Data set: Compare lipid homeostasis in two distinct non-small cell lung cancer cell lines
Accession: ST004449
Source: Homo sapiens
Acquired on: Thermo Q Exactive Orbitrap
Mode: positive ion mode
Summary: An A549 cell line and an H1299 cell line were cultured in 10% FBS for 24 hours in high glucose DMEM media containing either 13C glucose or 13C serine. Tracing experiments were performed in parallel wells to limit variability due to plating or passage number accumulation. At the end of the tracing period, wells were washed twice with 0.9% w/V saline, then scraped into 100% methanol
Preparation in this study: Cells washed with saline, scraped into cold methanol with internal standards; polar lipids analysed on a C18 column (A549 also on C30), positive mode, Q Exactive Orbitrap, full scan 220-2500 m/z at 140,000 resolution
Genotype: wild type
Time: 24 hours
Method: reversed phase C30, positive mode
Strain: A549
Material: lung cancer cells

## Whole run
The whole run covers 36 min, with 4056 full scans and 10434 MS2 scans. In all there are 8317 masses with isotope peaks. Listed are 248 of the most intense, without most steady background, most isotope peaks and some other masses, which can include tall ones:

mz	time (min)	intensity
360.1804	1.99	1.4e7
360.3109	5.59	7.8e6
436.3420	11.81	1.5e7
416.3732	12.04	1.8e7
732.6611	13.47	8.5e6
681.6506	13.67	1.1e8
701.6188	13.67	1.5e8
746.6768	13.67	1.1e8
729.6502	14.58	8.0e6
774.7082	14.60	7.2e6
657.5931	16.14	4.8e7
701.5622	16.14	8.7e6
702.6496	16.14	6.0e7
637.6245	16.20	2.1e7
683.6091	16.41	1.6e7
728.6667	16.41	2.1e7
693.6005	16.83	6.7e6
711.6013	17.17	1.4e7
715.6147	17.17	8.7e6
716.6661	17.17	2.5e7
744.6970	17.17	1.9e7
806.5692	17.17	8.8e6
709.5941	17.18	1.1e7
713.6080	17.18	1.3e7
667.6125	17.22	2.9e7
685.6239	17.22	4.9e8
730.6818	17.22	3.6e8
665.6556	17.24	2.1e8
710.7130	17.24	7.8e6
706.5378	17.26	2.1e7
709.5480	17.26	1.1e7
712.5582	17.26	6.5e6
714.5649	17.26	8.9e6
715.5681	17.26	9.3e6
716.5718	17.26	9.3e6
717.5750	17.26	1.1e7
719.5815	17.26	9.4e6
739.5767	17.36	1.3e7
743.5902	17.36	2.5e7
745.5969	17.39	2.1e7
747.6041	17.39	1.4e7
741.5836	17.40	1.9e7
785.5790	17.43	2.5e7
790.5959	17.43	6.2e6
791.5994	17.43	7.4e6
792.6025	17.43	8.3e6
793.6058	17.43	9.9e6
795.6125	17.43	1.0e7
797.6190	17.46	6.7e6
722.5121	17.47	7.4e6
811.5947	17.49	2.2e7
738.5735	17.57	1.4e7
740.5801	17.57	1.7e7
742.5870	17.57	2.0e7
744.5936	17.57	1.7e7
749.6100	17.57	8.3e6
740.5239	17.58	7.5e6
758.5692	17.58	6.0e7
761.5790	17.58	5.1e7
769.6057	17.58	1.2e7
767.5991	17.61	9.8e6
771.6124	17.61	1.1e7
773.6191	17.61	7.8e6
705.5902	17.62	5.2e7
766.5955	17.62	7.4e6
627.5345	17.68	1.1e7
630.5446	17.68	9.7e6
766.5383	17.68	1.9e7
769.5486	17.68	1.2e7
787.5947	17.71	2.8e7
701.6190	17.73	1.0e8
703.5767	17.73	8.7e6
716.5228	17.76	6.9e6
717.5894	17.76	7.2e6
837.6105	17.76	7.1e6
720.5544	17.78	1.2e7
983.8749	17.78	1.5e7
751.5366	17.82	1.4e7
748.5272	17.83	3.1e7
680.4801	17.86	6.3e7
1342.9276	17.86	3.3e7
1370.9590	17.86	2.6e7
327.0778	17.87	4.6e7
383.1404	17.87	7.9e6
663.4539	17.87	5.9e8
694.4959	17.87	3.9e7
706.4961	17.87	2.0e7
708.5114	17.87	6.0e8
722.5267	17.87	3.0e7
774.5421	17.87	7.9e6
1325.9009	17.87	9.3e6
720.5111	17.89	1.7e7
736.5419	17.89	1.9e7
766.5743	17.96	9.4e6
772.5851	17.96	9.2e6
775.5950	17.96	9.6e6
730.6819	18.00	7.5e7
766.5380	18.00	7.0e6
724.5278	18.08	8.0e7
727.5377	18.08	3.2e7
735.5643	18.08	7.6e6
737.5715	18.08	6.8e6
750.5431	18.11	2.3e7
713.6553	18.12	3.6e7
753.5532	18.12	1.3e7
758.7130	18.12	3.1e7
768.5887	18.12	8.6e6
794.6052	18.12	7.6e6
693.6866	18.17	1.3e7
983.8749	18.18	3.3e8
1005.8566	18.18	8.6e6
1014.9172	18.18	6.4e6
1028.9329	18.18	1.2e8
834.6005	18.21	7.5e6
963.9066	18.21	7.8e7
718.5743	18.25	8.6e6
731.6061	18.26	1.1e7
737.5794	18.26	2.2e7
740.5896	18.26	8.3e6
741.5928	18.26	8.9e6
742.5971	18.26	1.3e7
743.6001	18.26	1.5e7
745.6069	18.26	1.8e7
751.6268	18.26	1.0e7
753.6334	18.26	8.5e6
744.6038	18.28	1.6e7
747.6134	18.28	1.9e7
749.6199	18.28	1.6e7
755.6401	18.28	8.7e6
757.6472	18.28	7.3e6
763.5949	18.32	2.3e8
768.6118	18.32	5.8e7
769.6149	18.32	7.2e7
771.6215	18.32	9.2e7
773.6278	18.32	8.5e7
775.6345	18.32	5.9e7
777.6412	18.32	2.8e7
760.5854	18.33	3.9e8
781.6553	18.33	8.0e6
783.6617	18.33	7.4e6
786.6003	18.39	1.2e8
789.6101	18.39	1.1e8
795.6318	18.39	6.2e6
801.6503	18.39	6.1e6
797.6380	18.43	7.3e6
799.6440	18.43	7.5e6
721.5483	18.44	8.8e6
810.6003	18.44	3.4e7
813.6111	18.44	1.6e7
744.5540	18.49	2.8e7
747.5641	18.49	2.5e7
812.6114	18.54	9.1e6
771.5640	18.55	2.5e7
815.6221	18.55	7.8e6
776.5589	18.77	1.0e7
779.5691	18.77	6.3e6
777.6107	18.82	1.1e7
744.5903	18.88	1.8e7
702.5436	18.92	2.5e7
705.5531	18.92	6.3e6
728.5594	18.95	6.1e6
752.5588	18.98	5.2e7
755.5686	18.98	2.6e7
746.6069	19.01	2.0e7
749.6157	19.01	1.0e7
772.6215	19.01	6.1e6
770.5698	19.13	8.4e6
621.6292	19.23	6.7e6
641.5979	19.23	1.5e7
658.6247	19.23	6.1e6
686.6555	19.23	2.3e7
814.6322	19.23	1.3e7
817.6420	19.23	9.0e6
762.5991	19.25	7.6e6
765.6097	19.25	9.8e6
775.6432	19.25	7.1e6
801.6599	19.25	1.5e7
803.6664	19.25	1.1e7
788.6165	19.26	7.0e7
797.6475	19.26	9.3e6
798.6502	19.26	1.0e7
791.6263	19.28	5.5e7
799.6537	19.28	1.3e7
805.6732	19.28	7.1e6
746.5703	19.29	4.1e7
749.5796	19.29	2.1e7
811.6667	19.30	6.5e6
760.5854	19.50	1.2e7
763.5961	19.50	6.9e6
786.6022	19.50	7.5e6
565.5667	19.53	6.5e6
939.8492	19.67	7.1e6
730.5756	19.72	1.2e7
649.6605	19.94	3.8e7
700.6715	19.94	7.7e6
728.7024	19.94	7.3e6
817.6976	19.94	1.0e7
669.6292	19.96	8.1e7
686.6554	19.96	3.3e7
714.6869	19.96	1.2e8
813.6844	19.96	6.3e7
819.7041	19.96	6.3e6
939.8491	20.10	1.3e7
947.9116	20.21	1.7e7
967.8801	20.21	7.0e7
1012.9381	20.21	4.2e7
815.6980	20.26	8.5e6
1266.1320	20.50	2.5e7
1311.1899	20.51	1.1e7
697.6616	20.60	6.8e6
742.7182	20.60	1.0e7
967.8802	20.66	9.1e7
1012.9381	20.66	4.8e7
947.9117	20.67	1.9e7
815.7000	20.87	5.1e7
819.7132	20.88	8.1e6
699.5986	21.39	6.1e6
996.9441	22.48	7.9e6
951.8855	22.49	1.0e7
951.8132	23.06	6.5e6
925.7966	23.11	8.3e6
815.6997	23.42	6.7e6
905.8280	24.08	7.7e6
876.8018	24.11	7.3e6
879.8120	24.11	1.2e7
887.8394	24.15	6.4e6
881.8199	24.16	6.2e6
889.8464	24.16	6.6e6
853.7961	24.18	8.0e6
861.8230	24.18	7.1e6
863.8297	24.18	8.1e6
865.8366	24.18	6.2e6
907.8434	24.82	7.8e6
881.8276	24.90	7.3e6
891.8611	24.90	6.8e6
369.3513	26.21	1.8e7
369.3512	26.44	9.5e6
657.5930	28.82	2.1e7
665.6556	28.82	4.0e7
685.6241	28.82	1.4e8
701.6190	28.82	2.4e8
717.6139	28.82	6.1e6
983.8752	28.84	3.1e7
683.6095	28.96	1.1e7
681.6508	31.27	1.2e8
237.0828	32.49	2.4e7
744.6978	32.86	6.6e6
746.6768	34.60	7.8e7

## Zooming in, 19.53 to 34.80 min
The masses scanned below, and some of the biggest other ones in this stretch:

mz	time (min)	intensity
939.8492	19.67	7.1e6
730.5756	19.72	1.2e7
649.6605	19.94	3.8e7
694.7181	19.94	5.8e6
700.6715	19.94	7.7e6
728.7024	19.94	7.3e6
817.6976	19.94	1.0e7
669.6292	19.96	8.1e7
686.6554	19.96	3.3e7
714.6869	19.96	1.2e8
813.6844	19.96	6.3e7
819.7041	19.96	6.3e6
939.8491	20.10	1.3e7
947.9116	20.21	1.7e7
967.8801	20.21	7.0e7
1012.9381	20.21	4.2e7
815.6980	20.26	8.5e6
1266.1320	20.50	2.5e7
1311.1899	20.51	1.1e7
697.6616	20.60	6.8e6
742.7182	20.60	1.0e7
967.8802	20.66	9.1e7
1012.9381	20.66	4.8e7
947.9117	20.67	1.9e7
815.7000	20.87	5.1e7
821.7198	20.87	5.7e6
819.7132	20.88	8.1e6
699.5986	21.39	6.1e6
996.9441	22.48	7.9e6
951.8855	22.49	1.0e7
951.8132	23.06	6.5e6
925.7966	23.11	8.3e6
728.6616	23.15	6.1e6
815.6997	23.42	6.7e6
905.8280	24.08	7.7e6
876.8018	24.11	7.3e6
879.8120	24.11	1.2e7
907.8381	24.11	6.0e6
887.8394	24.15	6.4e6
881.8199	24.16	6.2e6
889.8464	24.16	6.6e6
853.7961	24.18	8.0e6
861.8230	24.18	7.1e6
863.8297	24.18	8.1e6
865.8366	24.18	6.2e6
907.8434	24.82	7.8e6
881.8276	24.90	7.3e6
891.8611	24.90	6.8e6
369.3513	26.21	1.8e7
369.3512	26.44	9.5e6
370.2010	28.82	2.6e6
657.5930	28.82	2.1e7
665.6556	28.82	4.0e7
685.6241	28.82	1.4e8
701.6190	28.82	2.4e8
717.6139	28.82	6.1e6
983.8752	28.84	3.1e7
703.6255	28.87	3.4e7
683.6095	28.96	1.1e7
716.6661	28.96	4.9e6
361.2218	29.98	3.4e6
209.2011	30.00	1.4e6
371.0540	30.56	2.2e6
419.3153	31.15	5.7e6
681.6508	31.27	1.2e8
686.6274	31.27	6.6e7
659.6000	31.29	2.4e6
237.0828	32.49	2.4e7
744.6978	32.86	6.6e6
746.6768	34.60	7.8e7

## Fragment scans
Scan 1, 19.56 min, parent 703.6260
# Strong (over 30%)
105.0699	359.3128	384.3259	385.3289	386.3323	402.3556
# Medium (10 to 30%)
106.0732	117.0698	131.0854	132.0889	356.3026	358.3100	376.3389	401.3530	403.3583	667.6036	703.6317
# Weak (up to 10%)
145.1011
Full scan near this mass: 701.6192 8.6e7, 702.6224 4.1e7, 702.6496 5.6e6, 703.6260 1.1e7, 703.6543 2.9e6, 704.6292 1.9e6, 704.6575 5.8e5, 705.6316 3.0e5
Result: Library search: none. No formula scored well. Neutral losses: 2 H2O to 667.6036. By mass alone: 145.1011 C11H13+, 131.0854 C10H11+, 117.0698 C9H9+, 105.0699 C8H9+.

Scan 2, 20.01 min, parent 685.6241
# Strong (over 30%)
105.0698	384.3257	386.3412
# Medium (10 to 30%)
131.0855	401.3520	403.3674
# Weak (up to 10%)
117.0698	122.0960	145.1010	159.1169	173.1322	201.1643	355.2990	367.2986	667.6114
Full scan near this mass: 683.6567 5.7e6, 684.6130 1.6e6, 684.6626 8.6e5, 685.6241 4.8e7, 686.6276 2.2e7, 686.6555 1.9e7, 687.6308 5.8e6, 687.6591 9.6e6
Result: Ion formula probably C44H81N2O3+.
Peak formulas, by exact mass: 105.0698 = C8H9+; 117.0698 = C9H9+; 122.0960 = C8H12N+; 131.0855 = C10H11+; 145.1010 = C11H13+; 355.2990 = C25H39O+; 384.3257 = C26H42NO+; 386.3412 = C26H44NO+; 401.3520 = C26H45N2O+; 403.3674 = C26H47N2O+
Candidates for C44H80N2O3 [M+H]+, with the chance of each: CCCCCCCCCCCCCCCCCC(=O)NCc1cccc(CNC(=O)CCCCCCCCCCC(O)CCCCCC)c1 15%; CCCCCCCCCCCCCCCCCC(=O)NCc1ccc(CNC(=O)CCCCCCCCCCC(O)CCCCCC)cc1 (in silico) 4%; other 81%

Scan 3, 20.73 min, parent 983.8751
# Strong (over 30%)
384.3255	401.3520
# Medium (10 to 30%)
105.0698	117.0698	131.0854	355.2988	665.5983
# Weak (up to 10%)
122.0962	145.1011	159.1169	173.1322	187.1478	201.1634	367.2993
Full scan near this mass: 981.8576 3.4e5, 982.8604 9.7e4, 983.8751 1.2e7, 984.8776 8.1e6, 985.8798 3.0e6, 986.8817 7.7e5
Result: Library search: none. No formula scored well. By mass alone: 145.1011 C11H13+, 131.0854 C10H11+, 117.0698 C9H9+, 105.0698 C8H9+.

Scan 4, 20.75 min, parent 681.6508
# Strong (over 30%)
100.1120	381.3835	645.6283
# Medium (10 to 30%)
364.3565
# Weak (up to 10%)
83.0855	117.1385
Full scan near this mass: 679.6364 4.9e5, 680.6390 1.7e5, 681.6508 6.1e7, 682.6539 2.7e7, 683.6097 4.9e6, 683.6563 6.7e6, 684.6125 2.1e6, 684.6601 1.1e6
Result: [M+H]+ of C42H84N2O4; a weak lead is CCCCCCC(O)CCCCCCCCCCC(=O)NCCCCCCNC(=O)CCCCCCCCCCC(O)CCCCCC or something close to it. Class: Fatty Acyls.
Peak formulas, by exact mass: 100.1120 = C6H14N+; 117.1385 = C6H17N2+; 364.3565 = C24H46NO+; 381.3835 = C24H49N2O+; 645.6283 = C42H81N2O2+

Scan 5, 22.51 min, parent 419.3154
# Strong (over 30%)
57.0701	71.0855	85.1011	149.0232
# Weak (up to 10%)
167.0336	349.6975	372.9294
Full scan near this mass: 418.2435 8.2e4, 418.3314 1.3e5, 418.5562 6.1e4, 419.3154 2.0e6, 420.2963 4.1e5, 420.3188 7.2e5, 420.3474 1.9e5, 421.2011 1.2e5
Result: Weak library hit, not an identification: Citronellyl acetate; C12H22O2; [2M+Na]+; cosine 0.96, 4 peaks. Candidate ion formulas, none certain: C26H43O4+ 0.90. Top candidate: [M+H]+ of C26H42O4. Assuming C26H43O4+: assigned product ions: 149.0232 C8H5O3+, 85.1011 C6H13+, 71.0855 C5H11+, 57.0701 C4H9+.

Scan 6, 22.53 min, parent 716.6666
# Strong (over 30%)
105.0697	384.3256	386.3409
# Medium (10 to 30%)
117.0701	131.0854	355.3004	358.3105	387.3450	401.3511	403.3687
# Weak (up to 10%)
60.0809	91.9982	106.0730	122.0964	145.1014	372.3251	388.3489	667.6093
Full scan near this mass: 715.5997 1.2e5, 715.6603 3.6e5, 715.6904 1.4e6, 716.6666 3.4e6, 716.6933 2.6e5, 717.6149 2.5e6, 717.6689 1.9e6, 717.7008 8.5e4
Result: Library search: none. Candidate ion formulas, none certain: C43H91NO4P+ 0.17. By mass alone: 145.1014 C11H13+, 131.0854 C10H11+, 122.0964 C8H12N+, 117.0701 C9H9+, 105.0697 C8H9+.

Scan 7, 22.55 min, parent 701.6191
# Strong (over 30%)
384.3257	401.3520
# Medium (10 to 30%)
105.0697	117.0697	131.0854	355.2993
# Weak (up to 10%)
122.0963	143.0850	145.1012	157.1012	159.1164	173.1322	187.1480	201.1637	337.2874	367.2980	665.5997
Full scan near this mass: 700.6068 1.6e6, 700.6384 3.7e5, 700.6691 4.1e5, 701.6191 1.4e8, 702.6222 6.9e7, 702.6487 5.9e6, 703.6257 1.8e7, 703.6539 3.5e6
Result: [M+H]+ of C44H80N2O4; a weak lead is CCCCCCC(O)CCCCCCCCCCC(=O)NCc1cccc(CNC(=O)CCCCCCCCCCC(O)CCCCCC)c1 or something close to it. Class: Fatty Acyls.
Peak formulas, by exact mass: 105.0697 = C8H9+; 117.0697 = C9H9+; 131.0854 = C10H11+; 145.1012 = C11H13+; 355.2993 = C25H39O+; 367.2980 = C26H39O+; 384.3257 = C26H42NO+; 401.3520 = C26H45N2O+; 665.5997 = C44H77N2O2+

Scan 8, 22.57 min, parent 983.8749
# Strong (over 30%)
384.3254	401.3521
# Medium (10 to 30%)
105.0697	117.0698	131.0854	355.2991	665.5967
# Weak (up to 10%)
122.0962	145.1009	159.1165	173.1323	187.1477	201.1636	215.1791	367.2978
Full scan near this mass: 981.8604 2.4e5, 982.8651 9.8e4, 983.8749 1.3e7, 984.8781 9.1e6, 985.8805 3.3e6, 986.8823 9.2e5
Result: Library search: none. No formula scored well. By mass alone: 145.1009 C11H13+, 131.0854 C10H11+, 117.0698 C9H9+, 105.0697 C8H9+.

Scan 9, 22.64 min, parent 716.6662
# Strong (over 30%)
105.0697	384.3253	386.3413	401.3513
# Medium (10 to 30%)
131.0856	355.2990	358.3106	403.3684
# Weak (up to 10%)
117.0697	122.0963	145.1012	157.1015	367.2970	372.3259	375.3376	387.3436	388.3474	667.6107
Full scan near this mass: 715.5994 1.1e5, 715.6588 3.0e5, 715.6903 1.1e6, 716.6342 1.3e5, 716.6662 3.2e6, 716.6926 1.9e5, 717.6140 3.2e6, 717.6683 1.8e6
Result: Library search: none. Candidate ion formulas, none certain: C43H91NO4P+ 0.14; C45H86N3O3+ 0.11. By mass alone: 145.1012 C11H13+, 131.0856 C10H11+, 122.0963 C8H12N+, 117.0697 C9H9+, 105.0697 C8H9+.

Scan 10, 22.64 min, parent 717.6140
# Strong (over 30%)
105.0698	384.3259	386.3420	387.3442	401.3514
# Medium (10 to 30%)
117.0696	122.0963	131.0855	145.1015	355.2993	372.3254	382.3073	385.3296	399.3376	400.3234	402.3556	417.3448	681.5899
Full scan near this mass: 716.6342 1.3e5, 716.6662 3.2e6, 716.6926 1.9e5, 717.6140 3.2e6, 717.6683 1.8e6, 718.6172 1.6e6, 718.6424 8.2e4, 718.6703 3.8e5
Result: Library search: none. No formula scored well. By mass alone: 145.1015 C11H13+, 131.0855 C10H11+, 122.0963 C8H12N+, 117.0696 C9H9+, 105.0698 C8H9+.

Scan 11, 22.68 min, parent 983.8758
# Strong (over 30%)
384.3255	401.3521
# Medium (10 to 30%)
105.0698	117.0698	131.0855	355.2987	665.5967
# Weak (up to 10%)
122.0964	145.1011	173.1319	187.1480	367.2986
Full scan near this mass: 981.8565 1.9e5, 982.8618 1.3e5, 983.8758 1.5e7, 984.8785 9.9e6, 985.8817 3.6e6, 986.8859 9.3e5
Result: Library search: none. No formula scored well. By mass alone: 145.1011 C11H13+, 131.0855 C10H11+, 117.0698 C9H9+, 105.0698 C8H9+.

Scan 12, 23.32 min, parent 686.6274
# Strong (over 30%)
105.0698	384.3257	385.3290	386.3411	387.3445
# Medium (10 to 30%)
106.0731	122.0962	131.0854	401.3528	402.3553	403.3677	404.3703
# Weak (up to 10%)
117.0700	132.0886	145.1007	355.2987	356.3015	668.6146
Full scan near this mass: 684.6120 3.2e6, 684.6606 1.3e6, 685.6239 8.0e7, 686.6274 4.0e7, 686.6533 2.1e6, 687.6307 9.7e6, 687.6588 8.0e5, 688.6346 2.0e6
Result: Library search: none. Candidate ion formulas, none certain: C41H84NO6+ 0.86. Assuming C41H84NO6+: fragment formulas: 668.6146 C41H82NO5+, 402.3553 C23H48NO4+, 387.3445 C23H47O4+, 385.3290 C23H45O4+, 355.2987 C25H39O+, 145.1007 C11H13+, 131.0854 C10H11+, 122.0962 C8H12N+, 117.0700 C9H9+, 105.0698 C8H9+.

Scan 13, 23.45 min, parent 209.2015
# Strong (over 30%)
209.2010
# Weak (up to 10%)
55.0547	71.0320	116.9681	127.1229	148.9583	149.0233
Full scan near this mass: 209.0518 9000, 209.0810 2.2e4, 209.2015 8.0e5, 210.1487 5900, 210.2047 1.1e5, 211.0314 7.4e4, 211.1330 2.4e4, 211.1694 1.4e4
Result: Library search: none. No formula scored well. By mass alone: 127.1229 C7H15N2+, 55.0547 C4H7+.

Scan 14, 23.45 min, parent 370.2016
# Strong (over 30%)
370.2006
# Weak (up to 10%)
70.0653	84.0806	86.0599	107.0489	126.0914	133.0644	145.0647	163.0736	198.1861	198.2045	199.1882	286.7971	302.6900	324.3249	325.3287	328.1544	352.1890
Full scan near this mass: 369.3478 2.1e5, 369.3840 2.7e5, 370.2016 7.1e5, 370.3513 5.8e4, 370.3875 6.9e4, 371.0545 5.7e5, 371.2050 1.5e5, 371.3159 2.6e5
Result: Composition C22H28NO4+; not identified further.
Peak formulas, by exact mass: 70.0653 = C4H8N+; 84.0806 = C5H10N+; 86.0599 = C4H8NO+; 107.0489 = C7H7O+; 126.0914 = C7H12NO+; 133.0644 = C9H9O+; 145.0647 = C10H9O+; 328.1544 = C19H22NO4+; 352.1890 = C22H26NO3+; 370.2006 = C22H28NO4+ (precursor)

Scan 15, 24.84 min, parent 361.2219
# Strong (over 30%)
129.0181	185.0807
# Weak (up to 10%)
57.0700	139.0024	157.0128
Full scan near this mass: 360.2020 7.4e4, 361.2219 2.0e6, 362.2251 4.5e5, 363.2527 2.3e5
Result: C18H32O7, seen as [M+H]+. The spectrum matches Tributyl citrate, O(CCCC)C(=O)CC(O)(CC(=O)OCCCC)C(=O)OCCCC (MSI level 2). Compound class: Organic acids and derivatives / Carboxylic acids and derivatives.
Peak formulas, by exact mass: 57.0700 = C4H9+ (*CCCC); 129.0181 = C5H5O4+; 157.0128 = C6H5O5+; 185.0807 = C9H13O4+

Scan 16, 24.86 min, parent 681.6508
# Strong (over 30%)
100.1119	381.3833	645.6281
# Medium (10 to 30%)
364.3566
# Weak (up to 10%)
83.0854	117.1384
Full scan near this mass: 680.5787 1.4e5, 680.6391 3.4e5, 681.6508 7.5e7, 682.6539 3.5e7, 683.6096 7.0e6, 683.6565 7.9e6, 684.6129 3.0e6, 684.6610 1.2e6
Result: Composition C42H85N2O4+; not identified further. Class: Fatty Acyls.
Peak formulas, by exact mass: 100.1119 = C6H14N+; 117.1384 = C6H17N2+; 364.3566 = C24H46NO+; 381.3833 = C24H49N2O+; 645.6281 = C42H81N2O2+

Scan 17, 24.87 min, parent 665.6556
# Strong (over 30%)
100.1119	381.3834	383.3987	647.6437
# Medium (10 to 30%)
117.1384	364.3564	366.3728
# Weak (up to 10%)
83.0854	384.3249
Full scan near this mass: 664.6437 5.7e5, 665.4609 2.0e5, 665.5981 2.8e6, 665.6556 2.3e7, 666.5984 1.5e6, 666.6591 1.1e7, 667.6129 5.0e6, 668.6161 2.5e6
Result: Likely formula C42H84N2O3 ([M+H]+, ion C42H85N2O3+). Class: Fatty Acyls.
Peak formulas, by exact mass: 83.0854 = C6H11+; 100.1119 = C6H14N+; 117.1384 = C6H17N2+; 364.3564 = C24H46NO+; 366.3728 = C24H48NO+; 381.3834 = C24H49N2O+; 383.3987 = C24H51N2O+; 647.6437 = C42H83N2O2+
Candidates for C42H84N2O3 [M+H]+, with the chance of each: CCCCCCCCCCCCCCCCCC(=O)NCCCCCCNC(=O)CCCCCCCCCCC(O)CCCCCC (in silico) 18%; CCCCCCCCCCCCCCCCCC(=O)NCCCCCCNC(=O)CC(O)CCCCCCCCCCCCCCC (in silico) 3%; other 79%

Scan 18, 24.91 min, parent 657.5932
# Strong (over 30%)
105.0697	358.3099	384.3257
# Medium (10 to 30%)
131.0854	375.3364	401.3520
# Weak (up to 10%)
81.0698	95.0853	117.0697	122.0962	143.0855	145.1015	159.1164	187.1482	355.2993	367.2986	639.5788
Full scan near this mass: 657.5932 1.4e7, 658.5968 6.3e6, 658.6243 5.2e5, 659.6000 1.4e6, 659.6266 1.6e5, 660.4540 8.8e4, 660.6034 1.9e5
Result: Ion formula probably C42H77N2O3+.
Peak formulas, by exact mass: 105.0697 = C8H9+; 117.0697 = C9H9+; 122.0962 = C8H12N+; 131.0854 = C10H11+; 145.1015 = C11H13+; 355.2993 = C25H39O+; 358.3099 = C24H40NO+; 375.3364 = C24H43N2O+; 384.3257 = C26H42NO+; 401.3520 = C26H45N2O+

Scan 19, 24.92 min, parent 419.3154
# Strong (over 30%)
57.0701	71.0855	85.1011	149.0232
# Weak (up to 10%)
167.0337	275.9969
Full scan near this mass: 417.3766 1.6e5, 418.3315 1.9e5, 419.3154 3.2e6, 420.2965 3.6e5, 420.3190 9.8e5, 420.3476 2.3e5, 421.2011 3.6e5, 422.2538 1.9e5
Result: Formula only (level 4): ion C26H43O4+; adduct uncertain.
Peak formulas, by exact mass: 57.0701 = C4H9+; 71.0855 = C5H11+; 85.1011 = C6H13+; 149.0232 = C8H5O3+; 167.0337 = C8H7O4+

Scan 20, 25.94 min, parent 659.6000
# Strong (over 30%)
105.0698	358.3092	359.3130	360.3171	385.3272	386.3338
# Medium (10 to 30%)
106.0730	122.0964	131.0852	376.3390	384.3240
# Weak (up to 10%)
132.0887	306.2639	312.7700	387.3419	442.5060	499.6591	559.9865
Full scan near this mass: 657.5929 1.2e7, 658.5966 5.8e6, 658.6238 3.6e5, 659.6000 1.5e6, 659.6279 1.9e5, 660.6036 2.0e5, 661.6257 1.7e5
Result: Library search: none. No formula scored well. By mass alone: 131.0852 C10H11+, 122.0964 C8H12N+, 105.0698 C8H9+.

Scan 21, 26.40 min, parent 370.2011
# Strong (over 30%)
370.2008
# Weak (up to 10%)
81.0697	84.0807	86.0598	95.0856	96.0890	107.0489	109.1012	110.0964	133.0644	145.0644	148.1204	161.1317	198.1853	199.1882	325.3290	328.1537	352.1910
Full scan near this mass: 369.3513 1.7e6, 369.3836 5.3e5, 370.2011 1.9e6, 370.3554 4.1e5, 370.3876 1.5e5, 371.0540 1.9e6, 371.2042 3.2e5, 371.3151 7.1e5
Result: Composition C22H28NO4+; not identified further.
Peak formulas, by exact mass: 81.0697 = C6H9+; 84.0807 = C5H10N+; 86.0598 = C4H8NO+; 95.0856 = C7H11+; 107.0489 = C7H7O+; 109.1012 = C8H13+; 110.0964 = C7H12N+; 133.0644 = C9H9O+; 145.0644 = C10H9O+; 161.1317 = C12H17+; 328.1537 = C19H22NO4+; 352.1910 = C22H26NO3+; 370.2008 = C22H28NO4+ (precursor)

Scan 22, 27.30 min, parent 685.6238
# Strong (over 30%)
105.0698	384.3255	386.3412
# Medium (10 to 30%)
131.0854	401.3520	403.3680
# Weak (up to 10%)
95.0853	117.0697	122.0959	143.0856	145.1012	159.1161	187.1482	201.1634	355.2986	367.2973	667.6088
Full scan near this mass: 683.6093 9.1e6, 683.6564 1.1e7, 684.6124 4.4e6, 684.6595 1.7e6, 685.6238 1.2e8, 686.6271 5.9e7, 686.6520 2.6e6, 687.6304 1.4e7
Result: Ion formula probably C44H81N2O3+.
Peak formulas, by exact mass: 105.0698 = C8H9+; 117.0697 = C9H9+; 122.0959 = C8H12N+; 131.0854 = C10H11+; 145.1012 = C11H13+; 355.2986 = C25H39O+; 384.3255 = C26H42NO+; 386.3412 = C26H44NO+; 401.3520 = C26H45N2O+; 403.3680 = C26H47N2O+
Candidates for C44H80N2O3 [M+H]+, with the chance of each: CCCCCCCCCCCCCCCCCC(=O)NCc1cccc(CNC(=O)CCCCCCCCCCC(O)CCCCCC)c1 15%; CCCCCCCCCCCCCCCCCC(=O)NCc1ccc(CNC(=O)CCCCCCCCCCC(O)CCCCCC)cc1 (in silico) 4%; other 81%

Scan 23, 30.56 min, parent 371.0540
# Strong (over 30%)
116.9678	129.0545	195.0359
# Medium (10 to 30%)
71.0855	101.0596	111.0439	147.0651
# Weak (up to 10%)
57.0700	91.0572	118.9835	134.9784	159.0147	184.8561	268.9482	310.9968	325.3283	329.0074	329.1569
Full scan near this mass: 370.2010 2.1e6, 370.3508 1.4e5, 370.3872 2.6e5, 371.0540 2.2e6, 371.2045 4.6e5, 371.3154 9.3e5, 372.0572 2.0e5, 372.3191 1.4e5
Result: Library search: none. No formula scored well. By mass alone: 71.0855 C5H11+, 57.0700 C4H9+.

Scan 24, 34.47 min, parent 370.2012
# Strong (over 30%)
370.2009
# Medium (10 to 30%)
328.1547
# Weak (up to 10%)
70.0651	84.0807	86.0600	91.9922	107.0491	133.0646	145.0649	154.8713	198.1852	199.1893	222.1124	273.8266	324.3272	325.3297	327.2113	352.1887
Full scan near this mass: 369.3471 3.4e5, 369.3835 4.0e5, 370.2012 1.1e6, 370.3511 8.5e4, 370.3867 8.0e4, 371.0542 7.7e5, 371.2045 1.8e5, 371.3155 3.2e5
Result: Composition C22H28NO4+; not identified further.
Peak formulas, by exact mass: 70.0651 = C4H8N+; 84.0807 = C5H10N+; 86.0600 = C4H8NO+; 107.0491 = C7H7O+; 133.0646 = C9H9O+; 145.0649 = C10H9O+; 222.1124 = C12H16NO3+; 328.1547 = C19H22NO4+; 352.1887 = C22H26NO3+; 370.2009 = C22H28NO4+ (precursor)

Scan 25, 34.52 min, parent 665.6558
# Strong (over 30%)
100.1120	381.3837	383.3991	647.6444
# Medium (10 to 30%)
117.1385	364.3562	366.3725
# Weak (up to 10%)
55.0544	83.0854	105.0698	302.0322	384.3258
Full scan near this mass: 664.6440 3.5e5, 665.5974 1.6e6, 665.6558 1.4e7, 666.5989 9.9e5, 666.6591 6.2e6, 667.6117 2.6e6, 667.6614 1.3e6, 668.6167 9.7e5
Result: Likely formula C42H84N2O3 ([M+H]+, ion C42H85N2O3+). Class: Fatty Acyls.
Peak formulas, by exact mass: 83.0854 = C6H11+; 100.1120 = C6H14N+; 117.1385 = C6H17N2+; 364.3562 = C24H46NO+; 366.3725 = C24H48NO+; 381.3837 = C24H49N2O+; 383.3991 = C24H51N2O+; 647.6444 = C42H83N2O2+
Candidates for C42H84N2O3 [M+H]+, with the chance of each: CCCCCCCCCCCCCCCCCC(=O)NCCCCCCNC(=O)CCCCCCCCCCC(O)CCCCCC (in silico) 18%; CCCCCCCCCCCCCCCCCC(=O)NCCCCCCNC(=O)CC(O)CCCCCCCCCCCCCCC (in silico) 3%; other 79%

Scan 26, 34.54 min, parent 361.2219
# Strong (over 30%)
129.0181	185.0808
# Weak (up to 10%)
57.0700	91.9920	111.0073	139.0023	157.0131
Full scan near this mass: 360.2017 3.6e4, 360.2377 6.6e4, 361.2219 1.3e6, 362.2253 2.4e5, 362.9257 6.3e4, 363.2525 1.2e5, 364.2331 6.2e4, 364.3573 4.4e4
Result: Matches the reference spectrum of Tributyl citrate. Formula C18H32O7, ion [M+H]+, structure CCCCOC(=O)CC(O)(CC(=O)OCCCC)C(=O)OCCCC. Compound class: Carboxylic acids and derivatives.
Peak formulas, by exact mass: 57.0700 = C4H9+ (*CCCC); 111.0073 = C5H3O3+; 129.0181 = C5H5O4+; 157.0131 = C6H5O5+; 185.0808 = C9H13O4+

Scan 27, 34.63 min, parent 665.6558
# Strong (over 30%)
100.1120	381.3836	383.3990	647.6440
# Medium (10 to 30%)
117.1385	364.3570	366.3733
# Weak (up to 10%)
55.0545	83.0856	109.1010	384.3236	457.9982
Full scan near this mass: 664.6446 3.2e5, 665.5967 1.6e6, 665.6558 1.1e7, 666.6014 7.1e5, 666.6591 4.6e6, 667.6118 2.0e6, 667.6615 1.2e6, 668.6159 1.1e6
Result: Likely formula C42H84N2O3 ([M+H]+, ion C42H85N2O3+). Class: Fatty Acyls.
Peak formulas, by exact mass: 83.0856 = C6H11+; 100.1120 = C6H14N+; 117.1385 = C6H17N2+; 364.3570 = C24H46NO+; 366.3733 = C24H48NO+; 381.3836 = C24H49N2O+; 383.3990 = C24H51N2O+; 647.6440 = C42H83N2O2+
Candidates for C42H84N2O3 [M+H]+, with the chance of each: CCCCCCCCCCCCCCCCCC(=O)NCCCCCCNC(=O)CCCCCCCCCCC(O)CCCCCC (in silico) 18%; CCCCCCCCCCCCCCCCCC(=O)NCCCCCCNC(=O)CC(O)CCCCCCCCCCCCCCC (in silico) 3%; other 79%

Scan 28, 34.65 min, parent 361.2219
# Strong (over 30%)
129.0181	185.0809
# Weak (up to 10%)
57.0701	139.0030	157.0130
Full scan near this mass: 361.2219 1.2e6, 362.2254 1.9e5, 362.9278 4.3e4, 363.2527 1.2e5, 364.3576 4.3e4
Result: Tributyl citrate, C18H32O7, [M+H]+, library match (level 2). SMILES CCCCOC(=O)CC(O)(CC(=O)OCCCC)C(=O)OCCCC. Belongs to Organic acids and derivatives > Carboxylic acids and derivatives.
Peak formulas, by exact mass: 57.0701 = C4H9+ (*CCCC); 129.0181 = C5H5O4+; 157.0130 = C6H5O5+; 185.0809 = C9H13O4+

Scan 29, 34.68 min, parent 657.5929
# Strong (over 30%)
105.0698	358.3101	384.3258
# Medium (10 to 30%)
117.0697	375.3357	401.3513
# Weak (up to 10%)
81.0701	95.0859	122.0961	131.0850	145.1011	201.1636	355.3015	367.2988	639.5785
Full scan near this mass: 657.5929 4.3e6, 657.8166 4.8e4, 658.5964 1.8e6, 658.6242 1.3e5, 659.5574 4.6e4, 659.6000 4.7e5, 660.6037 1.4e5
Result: Ion formula probably C42H77N2O3+.
Peak formulas, by exact mass: 105.0698 = C8H9+; 117.0697 = C9H9+; 122.0961 = C8H12N+; 131.0850 = C10H11+; 145.1011 = C11H13+; 358.3101 = C24H40NO+; 375.3357 = C24H43N2O+; 384.3258 = C26H42NO+; 401.3513 = C26H45N2O+

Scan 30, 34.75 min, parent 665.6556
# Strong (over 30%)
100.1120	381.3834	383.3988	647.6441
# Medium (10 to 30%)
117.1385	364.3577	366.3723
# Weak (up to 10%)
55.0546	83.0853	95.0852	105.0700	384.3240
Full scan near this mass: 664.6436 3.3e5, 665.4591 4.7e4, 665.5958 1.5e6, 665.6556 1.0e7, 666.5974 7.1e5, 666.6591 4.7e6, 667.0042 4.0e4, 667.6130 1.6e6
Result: Likely formula C42H84N2O3 ([M+H]+, ion C42H85N2O3+). Class: Fatty Acyls.
Peak formulas, by exact mass: 100.1120 = C6H14N+; 117.1385 = C6H17N2+; 364.3577 = C24H46NO+; 366.3723 = C24H48NO+; 381.3834 = C24H49N2O+; 383.3988 = C24H51N2O+; 647.6441 = C42H83N2O2+
Candidates for C42H84N2O3 [M+H]+, with the chance of each: CCCCCCCCCCCCCCCCCC(=O)NCCCCCCNC(=O)CCCCCCCCCCC(O)CCCCCC (in silico) 18%; CCCCCCCCCCCCCCCCCC(=O)NCCCCCCNC(=O)CC(O)CCCCCCCCCCCCCCC (in silico) 3%; other 79%

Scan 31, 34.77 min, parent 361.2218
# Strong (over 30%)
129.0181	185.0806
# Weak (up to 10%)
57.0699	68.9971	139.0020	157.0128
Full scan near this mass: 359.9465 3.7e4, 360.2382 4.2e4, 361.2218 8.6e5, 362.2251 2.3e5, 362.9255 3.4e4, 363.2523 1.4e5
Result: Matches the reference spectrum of Tributyl citrate. Formula C18H32O7, ion [M+H]+, structure CCCCOC(=O)CC(O)(CC(=O)OCCCC)C(=O)OCCCC. (Organic acids and derivatives / Carboxylic acids and derivatives).
Peak formulas, by exact mass: 57.0699 = C4H9+ (*CCCC); 68.9971 = C3HO2+; 129.0181 = C5H5O4+; 157.0128 = C6H5O5+; 185.0806 = C9H13O4+

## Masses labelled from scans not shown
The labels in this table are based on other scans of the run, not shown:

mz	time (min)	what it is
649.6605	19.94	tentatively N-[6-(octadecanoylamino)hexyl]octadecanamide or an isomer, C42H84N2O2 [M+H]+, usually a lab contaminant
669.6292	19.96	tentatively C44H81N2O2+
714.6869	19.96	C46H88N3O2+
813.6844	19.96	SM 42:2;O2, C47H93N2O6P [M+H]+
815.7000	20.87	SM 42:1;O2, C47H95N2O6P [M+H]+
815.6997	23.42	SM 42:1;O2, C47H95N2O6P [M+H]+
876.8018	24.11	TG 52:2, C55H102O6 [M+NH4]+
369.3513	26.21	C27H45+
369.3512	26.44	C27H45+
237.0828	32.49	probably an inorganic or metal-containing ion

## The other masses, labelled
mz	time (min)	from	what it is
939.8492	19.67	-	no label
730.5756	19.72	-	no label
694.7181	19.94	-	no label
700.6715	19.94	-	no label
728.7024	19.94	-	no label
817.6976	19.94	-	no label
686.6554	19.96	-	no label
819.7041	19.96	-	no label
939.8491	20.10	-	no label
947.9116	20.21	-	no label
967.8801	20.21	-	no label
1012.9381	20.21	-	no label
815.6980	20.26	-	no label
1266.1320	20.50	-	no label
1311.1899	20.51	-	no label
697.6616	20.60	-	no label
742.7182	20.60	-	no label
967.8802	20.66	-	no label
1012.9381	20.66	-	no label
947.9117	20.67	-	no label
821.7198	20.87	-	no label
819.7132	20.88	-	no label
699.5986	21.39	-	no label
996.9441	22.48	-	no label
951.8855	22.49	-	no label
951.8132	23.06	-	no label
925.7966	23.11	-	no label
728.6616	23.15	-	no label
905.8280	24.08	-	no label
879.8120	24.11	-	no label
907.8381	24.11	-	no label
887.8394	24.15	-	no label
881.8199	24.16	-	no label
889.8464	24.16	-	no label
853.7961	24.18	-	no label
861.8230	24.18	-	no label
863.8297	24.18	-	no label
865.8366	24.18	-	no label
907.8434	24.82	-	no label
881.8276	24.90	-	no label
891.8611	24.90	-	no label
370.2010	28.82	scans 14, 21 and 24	C22H28NO4+
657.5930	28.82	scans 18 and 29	tentatively C42H77N2O3+
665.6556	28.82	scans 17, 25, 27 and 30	probably C42H84N2O3 [M+H]+
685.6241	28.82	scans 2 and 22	tentatively C44H81N2O3+
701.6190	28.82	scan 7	tentatively CCCCCCC(O)CCCCCCCCCCC(=O)NCc1cccc(CNC(=O)CCCCCCCCCCC(O)CCCCCC)c1 or an isomer, C44H80N2O4 [M+H]+, usually a lab contaminant
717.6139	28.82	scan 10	no label
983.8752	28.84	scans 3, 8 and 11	no label
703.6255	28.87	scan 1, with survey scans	probably an isotope peak of 701.6190
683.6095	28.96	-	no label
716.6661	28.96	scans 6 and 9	no label
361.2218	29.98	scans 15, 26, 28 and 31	putatively Tributyl citrate, C18H32O7 [M+H]+, usually a lab contaminant
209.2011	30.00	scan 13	no label
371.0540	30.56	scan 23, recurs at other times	no label (perhaps background, or a peak's tail)
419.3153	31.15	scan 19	C26H43O4+
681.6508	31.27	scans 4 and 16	tentatively CCCCCCC(O)CCCCCCCCCCC(=O)NCCCCCCNC(=O)CCCCCCCCCCC(O)CCCCCC or an isomer, C42H84N2O4 [M+H]+, usually a lab contaminant
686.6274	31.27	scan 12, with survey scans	probably an isotope peak of 685.6241
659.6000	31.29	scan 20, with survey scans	probably an isotope peak of 657.5930
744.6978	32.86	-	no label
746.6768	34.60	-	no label